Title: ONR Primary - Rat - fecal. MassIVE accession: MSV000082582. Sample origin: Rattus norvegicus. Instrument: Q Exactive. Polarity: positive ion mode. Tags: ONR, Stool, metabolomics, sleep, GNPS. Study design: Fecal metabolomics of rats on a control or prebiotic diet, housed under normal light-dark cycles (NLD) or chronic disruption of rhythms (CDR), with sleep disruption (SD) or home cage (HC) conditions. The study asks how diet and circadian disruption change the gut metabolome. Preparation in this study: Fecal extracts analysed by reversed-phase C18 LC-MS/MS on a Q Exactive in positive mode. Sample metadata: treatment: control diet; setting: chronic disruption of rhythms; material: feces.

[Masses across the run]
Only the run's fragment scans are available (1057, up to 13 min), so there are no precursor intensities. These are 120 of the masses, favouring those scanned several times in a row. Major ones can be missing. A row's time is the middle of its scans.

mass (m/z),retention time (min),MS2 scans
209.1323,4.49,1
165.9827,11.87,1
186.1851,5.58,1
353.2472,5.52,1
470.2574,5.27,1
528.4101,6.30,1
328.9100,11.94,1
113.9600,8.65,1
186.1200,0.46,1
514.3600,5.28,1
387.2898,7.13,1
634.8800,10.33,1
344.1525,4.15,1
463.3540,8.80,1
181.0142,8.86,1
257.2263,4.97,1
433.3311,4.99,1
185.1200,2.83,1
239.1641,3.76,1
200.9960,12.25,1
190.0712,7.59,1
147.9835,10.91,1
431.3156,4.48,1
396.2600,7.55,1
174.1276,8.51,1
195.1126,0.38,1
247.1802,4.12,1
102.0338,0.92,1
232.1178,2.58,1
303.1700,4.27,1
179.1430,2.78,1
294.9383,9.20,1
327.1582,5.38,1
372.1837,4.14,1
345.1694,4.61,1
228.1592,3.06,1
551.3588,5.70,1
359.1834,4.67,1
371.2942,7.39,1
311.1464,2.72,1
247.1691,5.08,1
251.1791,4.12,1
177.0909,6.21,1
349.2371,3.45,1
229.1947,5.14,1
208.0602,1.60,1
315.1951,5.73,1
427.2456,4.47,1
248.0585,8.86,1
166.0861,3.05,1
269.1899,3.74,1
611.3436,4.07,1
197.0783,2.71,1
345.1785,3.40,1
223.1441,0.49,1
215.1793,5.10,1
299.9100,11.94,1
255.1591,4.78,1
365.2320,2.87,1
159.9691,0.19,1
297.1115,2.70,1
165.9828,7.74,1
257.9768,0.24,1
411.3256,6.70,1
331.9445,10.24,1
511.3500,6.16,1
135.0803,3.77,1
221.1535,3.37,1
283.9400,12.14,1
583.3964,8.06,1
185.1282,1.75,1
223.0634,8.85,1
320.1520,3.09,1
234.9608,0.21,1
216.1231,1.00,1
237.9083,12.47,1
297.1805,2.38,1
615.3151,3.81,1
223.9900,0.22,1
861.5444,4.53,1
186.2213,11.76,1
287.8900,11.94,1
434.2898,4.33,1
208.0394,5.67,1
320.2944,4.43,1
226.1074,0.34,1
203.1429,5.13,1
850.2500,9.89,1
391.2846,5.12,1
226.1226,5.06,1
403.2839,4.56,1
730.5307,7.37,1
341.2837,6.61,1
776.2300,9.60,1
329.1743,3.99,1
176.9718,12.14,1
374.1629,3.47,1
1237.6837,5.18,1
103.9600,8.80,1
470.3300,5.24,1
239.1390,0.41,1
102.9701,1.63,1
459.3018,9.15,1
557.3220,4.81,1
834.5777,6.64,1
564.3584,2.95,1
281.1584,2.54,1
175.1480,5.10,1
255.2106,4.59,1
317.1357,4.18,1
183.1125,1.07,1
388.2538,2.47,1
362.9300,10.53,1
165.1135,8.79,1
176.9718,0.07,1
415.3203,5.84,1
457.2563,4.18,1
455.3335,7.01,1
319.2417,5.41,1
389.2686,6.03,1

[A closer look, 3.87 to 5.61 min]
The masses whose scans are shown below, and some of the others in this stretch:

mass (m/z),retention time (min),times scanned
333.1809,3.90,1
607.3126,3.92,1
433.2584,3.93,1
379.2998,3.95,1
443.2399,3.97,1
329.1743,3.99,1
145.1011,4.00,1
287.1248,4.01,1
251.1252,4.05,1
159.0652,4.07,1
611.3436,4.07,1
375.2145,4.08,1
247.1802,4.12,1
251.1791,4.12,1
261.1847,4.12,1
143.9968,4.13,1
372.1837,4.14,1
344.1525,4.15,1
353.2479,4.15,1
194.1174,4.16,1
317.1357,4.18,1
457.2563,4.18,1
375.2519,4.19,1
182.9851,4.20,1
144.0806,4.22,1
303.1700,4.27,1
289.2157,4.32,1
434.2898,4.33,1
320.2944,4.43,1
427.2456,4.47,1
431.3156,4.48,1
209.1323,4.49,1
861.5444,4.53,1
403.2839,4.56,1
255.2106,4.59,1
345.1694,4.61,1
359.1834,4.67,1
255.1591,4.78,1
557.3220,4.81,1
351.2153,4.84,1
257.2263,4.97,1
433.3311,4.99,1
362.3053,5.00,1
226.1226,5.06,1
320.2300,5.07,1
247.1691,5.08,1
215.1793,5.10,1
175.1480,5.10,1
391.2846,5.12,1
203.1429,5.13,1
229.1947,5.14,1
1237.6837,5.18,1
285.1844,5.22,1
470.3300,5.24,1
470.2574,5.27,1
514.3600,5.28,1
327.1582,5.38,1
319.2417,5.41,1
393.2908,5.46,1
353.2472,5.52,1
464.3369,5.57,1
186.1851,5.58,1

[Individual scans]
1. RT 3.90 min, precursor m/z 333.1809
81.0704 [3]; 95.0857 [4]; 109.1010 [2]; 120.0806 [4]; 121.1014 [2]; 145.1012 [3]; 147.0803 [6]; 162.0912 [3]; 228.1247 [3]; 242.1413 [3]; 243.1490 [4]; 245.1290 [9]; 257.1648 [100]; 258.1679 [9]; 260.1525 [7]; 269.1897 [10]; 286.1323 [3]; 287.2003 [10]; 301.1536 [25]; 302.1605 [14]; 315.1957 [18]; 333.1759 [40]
C18H25N2O4+; most likely C18H24N2O4 as [M+H]+. No structure assigned.
Peaks:
257.1648 = C16H21N2O+ (loss of C2H4O3)
245.1290 = C14H17N2O2+ (loss of C4H8O2)
147.0803 = C10H11O+ (loss of C8H14N2O3)
120.0806 = C8H10N+

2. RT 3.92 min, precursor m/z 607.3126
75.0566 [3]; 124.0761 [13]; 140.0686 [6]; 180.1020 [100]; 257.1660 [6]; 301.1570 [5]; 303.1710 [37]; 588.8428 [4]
C33H43N4O7+; most likely C33H42N4O7 as [M+H]+. No structure assigned.
Peaks:
303.1710 = C17H23N2O3+
180.1020 = C10H14NO2+
124.0761 = C7H10NO+

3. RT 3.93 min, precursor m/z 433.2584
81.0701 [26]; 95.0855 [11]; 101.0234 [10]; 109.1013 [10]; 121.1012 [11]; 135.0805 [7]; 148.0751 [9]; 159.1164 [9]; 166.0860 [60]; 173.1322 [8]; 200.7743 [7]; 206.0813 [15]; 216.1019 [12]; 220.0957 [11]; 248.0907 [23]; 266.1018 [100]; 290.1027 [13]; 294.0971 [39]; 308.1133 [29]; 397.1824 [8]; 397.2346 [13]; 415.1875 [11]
Composition C25H37O6+; not identified further. A better scan would help confirm this. Much of the strong signal is not assigned to this ion.

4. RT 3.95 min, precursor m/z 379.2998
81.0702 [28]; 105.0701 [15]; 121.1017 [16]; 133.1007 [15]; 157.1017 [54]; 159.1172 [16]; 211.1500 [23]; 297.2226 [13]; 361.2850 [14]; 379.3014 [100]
Tentative composition C27H39O+.
Chance of each structure:
C=C1C(=CC=C2CCCC3(C)C2CCC3C(C)CCC(O)C2CC2)CC(O)CC1O as [M+H-2H2O]+ (20%)
CC(=O)C1CCC2C3CCC4CC(c5ccccc5)CCC4(C)C3CCC12C as [M+H]+ (6%)
C=C=CC=CC(CC)C1=CCC2C3CC=C4CC(O)CCC4(C)C3CCC12C as [M+H]+ (5%)
C=C1C(=CC=C2CCCC3(C)C2CCC3C(C)C=CCC(C)(C)O)CC(O)CC1O as [M+H-2H2O]+ (3%)
C=C(C)CC(O)CC(C)C1CCC2C(=CC=C3CC(O)CC(O)C3=C)CCCC21C as [M+H-2H2O]+ (3%)
other (63%)
Peaks:
379.3014 = C27H39O+ precursor
159.1172 = C12H15+
157.1017 = C12H13+
133.1007 = C10H13+
121.1017 = C9H13+
105.0701 = C8H9+
81.0702 = C6H9+

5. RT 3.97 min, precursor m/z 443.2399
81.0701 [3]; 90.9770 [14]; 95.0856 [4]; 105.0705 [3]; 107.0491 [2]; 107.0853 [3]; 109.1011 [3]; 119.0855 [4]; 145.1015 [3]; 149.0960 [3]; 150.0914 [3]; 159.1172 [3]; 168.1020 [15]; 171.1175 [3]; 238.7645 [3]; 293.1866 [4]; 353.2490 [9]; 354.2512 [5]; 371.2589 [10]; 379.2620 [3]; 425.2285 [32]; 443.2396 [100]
Tentative composition C24H36NaO6+.
Peaks:
443.2396 = C24H36NaO6+ precursor
425.2285 = C24H34NaO5+ (loss of H2O)
171.1175 = C13H15+
159.1172 = C12H15+
149.0960 = C10H13O+
145.1015 = C11H13+
119.0855 = C9H11+
109.1011 = C8H13+
107.0853 = C8H11+
107.0491 = C7H7O+
105.0705 = C8H9+
95.0856 = C7H11+
81.0701 = C6H9+

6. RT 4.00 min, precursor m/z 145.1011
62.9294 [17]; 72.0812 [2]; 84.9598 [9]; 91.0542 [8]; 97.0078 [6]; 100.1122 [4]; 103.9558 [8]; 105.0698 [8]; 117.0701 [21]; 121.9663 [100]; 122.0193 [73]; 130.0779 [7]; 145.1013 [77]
Composition C11H13+; not identified further. A better scan would help confirm this. Much of the strong signal is not assigned to this ion.

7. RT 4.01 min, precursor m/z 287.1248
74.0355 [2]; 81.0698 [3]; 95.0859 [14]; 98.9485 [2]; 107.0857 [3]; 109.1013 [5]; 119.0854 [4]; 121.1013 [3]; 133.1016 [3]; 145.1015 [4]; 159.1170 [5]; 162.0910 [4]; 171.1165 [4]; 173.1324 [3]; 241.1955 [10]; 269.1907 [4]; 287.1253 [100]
C15H20NaO4+; most likely C15H20O4 as [M+Na]+. No structure assigned.
Peaks:
287.1253 = C15H20NaO4+ precursor
173.1324 = C13H17+ (loss of C2H3NaO4)
171.1165 = C13H15+ (loss of C2H5NaO4)
159.1170 = C12H15+ (loss of C3H5NaO4)
145.1015 = C11H13+ (loss of C4H7NaO4)
133.1016 = C10H13+ (loss of C5H7NaO4)
121.1013 = C9H13+ (loss of C6H7NaO4)
119.0854 = C9H11+ (loss of C6H9NaO4)
109.1013 = C8H13+ (loss of C7H7NaO4)
107.0857 = C8H11+ (loss of C7H9NaO4)
95.0859 = C7H11+ (loss of C8H9NaO4)
81.0698 = C6H9+

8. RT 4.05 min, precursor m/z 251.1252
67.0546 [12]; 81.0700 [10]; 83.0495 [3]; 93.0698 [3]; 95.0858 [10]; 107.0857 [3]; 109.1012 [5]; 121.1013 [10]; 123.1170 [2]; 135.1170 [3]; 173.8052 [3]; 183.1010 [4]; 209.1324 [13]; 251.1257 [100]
C12H20NaO4+; most likely C12H20O4 as [M+Na]+. No structure assigned.
Peaks:
251.1257 = C12H20NaO4+ precursor
183.1010 = C10H15O3+ (loss of C2H5NaO)
135.1170 = C10H15+ (loss of C2H5NaO4)
123.1170 = C9H15+ (loss of C3H5NaO4)
121.1013 = C9H13+ (loss of C3H7NaO4)
109.1012 = C8H13+ (loss of C4H7NaO4)
107.0857 = C8H11+ (loss of C4H9NaO4)
95.0858 = C7H11+ (loss of C5H9NaO4)
93.0698 = C7H9+ (loss of C5H11NaO4)
83.0495 = C5H7O+ (loss of C7H13NaO3)
81.0700 = C6H9+ (loss of C6H11NaO4)
67.0546 = C5H7+ (loss of C7H13NaO4)

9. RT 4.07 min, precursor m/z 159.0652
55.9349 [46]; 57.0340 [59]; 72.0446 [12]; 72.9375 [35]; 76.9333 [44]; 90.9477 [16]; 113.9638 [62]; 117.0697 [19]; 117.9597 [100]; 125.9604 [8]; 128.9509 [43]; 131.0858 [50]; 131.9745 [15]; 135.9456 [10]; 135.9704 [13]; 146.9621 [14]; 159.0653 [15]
Tentative composition C7H11O4+. A better scan would help confirm this. Much of the strong signal is not assigned to this ion.

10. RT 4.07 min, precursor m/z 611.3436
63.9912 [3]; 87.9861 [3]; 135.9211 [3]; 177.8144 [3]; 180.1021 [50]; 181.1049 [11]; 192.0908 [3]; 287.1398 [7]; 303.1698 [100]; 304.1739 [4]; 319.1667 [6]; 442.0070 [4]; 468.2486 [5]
C33H47N4O7+; most likely C33H46N4O7 as [M+H]+. No structure assigned. A better scan would help confirm this.
Peaks:
468.2486 = C26H34N3O5+ (loss of C7H13NO2)
303.1698 = C17H23N2O3+
287.1398 = C16H19N2O3+
180.1021 = C10H14NO2+

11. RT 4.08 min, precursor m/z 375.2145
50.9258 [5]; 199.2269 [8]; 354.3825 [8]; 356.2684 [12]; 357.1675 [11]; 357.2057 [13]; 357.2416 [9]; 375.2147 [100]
C20H32NaO5+; most likely C20H32O5 as [M+Na]+. No structure assigned.

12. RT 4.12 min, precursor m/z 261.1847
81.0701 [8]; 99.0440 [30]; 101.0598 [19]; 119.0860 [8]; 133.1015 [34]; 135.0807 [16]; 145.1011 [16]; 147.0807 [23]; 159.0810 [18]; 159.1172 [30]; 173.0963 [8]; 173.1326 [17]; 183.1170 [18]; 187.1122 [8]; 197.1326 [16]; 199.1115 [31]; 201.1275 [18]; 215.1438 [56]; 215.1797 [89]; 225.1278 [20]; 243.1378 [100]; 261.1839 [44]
C17H25O2+; most likely C17H24O2 as [M+H]+. No structure assigned.
Peaks:
261.1839 = C17H25O2+ precursor
215.1797 = C16H23+ (loss of CH2O2)
215.1438 = C15H19O+ (loss of C2H6O)
201.1275 = C14H17O+ (loss of C3H8O)
199.1115 = C14H15O+
197.1326 = C15H17+
187.1122 = C13H15O+ (loss of C4H10O)
183.1170 = C14H15+
173.1326 = C13H17+ (loss of C4H8O2)
173.0963 = C12H13O+ (loss of C5H12O)
159.1172 = C12H15+ (loss of C5H10O2)
159.0810 = C11H11O+ (loss of C6H14O)
147.0807 = C10H11O+ (loss of C7H14O)
145.1011 = C11H13+ (loss of C6H12O2)
135.0807 = C9H11O+ (loss of C8H14O)
133.1015 = C10H13+ (loss of C7H12O2)
119.0860 = C9H11+ (loss of C8H14O2)
101.0598 = C5H9O2+ (loss of C12H16)
99.0440 = C5H7O2+ (loss of C12H18)
81.0701 = C6H9+ (loss of C11H16O2)

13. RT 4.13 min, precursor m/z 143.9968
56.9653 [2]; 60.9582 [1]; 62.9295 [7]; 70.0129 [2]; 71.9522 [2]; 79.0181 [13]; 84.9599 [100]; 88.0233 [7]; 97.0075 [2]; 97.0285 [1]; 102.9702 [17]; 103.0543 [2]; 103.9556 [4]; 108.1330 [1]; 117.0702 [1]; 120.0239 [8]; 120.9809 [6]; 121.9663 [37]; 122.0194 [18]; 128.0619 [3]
Likely inorganic or metal-containing ion.

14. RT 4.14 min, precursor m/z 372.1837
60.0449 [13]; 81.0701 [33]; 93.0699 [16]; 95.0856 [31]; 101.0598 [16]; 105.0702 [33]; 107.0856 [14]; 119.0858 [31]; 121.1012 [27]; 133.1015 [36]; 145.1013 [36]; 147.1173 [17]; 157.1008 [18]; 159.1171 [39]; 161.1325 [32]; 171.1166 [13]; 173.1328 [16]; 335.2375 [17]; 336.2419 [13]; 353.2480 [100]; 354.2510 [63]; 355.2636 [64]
Fragments with one fitting formula: 173.1328 C13H17+, 171.1166 C13H15+, 161.1325 C12H17+, 159.1171 C12H15+, 157.1008 C12H13+, 147.1173 C11H15+, 145.1013 C11H13+, 133.1015 C10H13+, 121.1012 C9H13+, 119.0858 C9H11+, 107.0856 C8H11+, 105.0702 C8H9+, 101.0598 C5H9O2+, 95.0856 C7H11+, 93.0699 C7H9+, 81.0701 C6H9+, 60.0449 C2H6NO+. Formula: undetermined. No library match.

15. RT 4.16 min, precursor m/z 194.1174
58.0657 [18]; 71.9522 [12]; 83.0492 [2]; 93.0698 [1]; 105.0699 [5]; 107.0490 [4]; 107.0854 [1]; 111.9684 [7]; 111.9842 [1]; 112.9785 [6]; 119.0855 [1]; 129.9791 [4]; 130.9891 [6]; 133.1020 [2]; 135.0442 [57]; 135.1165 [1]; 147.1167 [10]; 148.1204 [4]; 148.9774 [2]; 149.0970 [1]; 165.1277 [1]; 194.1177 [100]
C11H16NO2+; most likely C11H16NO2 as [M]+. No structure assigned.
Chance of each structure for C11H16NO2 [M]+:
(4-carboxyphenyl)methyl-trimethylazanium, C[N+](C)(C)Cc1ccc(C(=O)O)cc1 (48%)
(3-carboxyphenyl)methyl-trimethylazanium, C[N+](C)(C)Cc1cccc(C(=O)O)c1 (3%)
other (49%)
Peaks:
194.1177 = C11H16NO2+ precursor
135.0442 = C8H7O2+ (loss of C3H9N)
107.0490 = C7H7O+ (loss of C4H9NO)
105.0699 = C8H9+ (loss of C3H7NO2)
58.0657 = C3H8N+ (loss of C8H8O2)

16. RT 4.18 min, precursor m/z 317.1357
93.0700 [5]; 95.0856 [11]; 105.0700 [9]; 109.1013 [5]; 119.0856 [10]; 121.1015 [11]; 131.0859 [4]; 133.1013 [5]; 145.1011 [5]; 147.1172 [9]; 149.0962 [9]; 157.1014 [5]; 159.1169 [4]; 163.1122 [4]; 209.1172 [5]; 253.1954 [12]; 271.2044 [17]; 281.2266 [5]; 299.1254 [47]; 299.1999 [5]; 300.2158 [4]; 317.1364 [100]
C16H22NaO5+; most likely C16H22O5 as [M+Na]+. No structure assigned.
Peaks:
317.1364 = C16H22NaO5+ precursor
299.1254 = C16H20NaO4+ (loss of H2O)
209.1172 = C12H17O3+ (loss of C4H5NaO2)
163.1122 = C11H15O+ (loss of C5H7NaO4)
159.1169 = C12H15+ (loss of C4H7NaO5)
157.1014 = C12H13+ (loss of C4H9NaO5)
149.0962 = C10H13O+ (loss of C6H9NaO4)
147.1172 = C11H15+ (loss of C5H7NaO5)
145.1011 = C11H13+ (loss of C5H9NaO5)
133.1013 = C10H13+ (loss of C6H9NaO5)
131.0859 = C10H11+ (loss of C6H11NaO5)
121.1015 = C9H13+ (loss of C7H9NaO5)
119.0856 = C9H11+ (loss of C7H11NaO5)
109.1013 = C8H13+
105.0700 = C8H9+
95.0856 = C7H11+
93.0700 = C7H9+

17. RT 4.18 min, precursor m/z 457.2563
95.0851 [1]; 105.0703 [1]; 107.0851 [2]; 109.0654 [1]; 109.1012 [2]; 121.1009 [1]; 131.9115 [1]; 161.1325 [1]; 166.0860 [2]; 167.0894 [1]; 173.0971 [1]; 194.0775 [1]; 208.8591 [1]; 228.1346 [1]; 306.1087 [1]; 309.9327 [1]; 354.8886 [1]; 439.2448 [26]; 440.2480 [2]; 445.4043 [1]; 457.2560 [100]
C25H38NaO6+; most likely C25H38O6 as [M+Na]+. No structure assigned.
Peaks:
457.2560 = C25H38NaO6+ precursor
439.2448 = C25H36NaO5+ (loss of H2O)
173.0971 = C12H13O+
161.1325 = C12H17+
121.1009 = C9H13+
109.1012 = C8H13+
109.0654 = C7H9O+
107.0851 = C8H11+
105.0703 = C8H9+
95.0851 = C7H11+

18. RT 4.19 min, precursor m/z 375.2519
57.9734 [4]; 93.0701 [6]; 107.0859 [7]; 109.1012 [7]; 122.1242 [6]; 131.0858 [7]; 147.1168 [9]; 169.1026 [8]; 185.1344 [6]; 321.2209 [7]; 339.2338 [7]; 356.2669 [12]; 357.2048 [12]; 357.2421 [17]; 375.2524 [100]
C23H35O4+; most likely C23H34O4 as [M+H]+. No structure assigned.
Chance of each structure for C23H34O4 [M+H]+:
Digitoxigenin, CC12CCC(O)CC1CCC1C2CCC2(C)C(C3=CC(=O)OC3)CCC12O (29%)
CC12CCC(O)CC1CCC1C2CC(O)C2(C)C(C3=CC(=O)OC3)CCC12 (14%)
CC12CCC(O)CC1CCC1C2CCC2(C)C(C3=CCOC3=O)CCC12O (10%)
CC12CCCCC1CCC1C2CC(O)C2(C)C(C3=CC(=O)OC3)CCC12O (6%)
other (41%)
Peaks:
375.2524 = C23H35O4+ precursor
357.2421 = C23H33O3+ (loss of H2O)
321.2209 = C23H29O+ (loss of 3 H2O)
147.1168 = C11H15+
131.0858 = C10H11+
109.1012 = C8H13+
107.0859 = C8H11+
93.0701 = C7H9+

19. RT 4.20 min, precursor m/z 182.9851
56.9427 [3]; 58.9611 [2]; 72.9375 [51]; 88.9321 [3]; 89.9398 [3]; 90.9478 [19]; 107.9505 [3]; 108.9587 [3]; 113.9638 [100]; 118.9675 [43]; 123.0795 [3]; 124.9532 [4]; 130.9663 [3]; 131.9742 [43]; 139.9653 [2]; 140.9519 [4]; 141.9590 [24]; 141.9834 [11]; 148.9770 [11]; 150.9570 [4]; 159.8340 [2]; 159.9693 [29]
Likely inorganic or metal-containing ion.

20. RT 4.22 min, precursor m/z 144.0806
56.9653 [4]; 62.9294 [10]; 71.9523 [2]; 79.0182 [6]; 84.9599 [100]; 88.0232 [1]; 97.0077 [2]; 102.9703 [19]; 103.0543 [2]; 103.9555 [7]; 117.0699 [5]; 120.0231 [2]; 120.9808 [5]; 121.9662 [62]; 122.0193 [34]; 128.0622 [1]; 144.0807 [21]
Tentative composition C10H10N+. The call may need more than this one scan. Much of the strong signal is not assigned to this ion.

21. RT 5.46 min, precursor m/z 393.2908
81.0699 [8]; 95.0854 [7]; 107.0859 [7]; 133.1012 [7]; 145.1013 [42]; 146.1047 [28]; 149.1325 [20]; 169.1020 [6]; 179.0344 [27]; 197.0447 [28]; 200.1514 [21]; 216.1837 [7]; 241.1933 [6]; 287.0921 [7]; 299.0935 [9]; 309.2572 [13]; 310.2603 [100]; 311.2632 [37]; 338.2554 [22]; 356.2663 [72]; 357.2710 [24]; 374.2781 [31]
Tentative composition C24H39O4+. What was isolated is the M+2 isotope of that ion.

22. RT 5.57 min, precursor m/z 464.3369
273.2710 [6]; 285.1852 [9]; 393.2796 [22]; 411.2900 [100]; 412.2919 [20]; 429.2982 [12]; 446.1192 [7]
C27H46NO5+; most likely C27H42O5 as [M+NH4]+. No structure assigned. A better scan would help confirm this.
Peaks:
411.2900 = C27H39O3+ (loss of 2 H2O + NH3)
393.2796 = C27H37O2+

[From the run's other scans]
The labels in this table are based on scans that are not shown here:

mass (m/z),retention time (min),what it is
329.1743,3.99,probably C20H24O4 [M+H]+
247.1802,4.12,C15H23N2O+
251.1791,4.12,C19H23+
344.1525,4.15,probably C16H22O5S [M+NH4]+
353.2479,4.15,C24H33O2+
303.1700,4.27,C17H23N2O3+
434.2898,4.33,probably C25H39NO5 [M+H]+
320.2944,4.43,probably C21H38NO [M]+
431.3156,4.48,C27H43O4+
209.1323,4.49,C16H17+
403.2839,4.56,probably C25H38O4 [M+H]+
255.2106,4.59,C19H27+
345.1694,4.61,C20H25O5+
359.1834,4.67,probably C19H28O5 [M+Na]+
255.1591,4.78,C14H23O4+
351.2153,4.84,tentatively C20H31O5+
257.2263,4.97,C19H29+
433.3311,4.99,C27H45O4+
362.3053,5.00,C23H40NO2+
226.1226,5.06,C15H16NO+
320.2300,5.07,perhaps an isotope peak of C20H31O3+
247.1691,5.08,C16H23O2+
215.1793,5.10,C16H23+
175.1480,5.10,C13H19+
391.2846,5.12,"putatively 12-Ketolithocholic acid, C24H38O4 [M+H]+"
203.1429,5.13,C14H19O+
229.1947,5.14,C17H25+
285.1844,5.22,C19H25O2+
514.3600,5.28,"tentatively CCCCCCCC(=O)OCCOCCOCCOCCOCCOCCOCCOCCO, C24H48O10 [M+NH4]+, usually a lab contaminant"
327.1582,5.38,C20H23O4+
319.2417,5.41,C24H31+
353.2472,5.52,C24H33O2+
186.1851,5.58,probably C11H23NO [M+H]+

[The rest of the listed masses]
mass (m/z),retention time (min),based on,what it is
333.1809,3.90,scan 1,probably C18H24N2O4 [M+H]+
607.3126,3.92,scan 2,probably C33H42N4O7 [M+H]+
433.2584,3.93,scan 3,probably C25H37O6+ (the spectrum may be mixed)
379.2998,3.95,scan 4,tentatively C27H39O+
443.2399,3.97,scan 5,tentatively C24H36NaO6+
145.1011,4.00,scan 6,probably C11H13+ (the spectrum may be mixed)
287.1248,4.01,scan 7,probably C15H20O4 [M+Na]+
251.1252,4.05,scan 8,probably C12H20O4 [M+Na]+
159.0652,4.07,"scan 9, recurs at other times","tentatively C7H11O4+ (the spectrum may be mixed) (perhaps background, or a peak's tail)"
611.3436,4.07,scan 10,probably C33H46N4O7 [M+H]+
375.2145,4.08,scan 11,probably C20H32O5 [M+Na]+
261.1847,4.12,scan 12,probably C17H24O2 [M+H]+
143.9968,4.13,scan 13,probably an inorganic or metal-containing ion
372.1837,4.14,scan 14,unknown
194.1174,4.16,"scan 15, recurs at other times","probably C11H16NO2 [M]+ (perhaps background, or a peak's tail)"
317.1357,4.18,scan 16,probably C16H22O5 [M+Na]+
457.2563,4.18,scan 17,probably C25H38O6 [M+Na]+
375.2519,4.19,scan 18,probably C23H34O4 [M+H]+
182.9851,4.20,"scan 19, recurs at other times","probably an inorganic or metal-containing ion (perhaps background, or a peak's tail)"
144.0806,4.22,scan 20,tentatively C10H10N+ (the spectrum may be mixed)
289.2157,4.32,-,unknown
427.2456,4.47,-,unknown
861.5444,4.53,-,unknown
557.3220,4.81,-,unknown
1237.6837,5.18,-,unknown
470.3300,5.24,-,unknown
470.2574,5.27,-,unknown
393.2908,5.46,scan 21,perhaps an isotope peak of C24H39O4+
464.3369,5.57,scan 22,probably C27H42O5 [M+NH4]+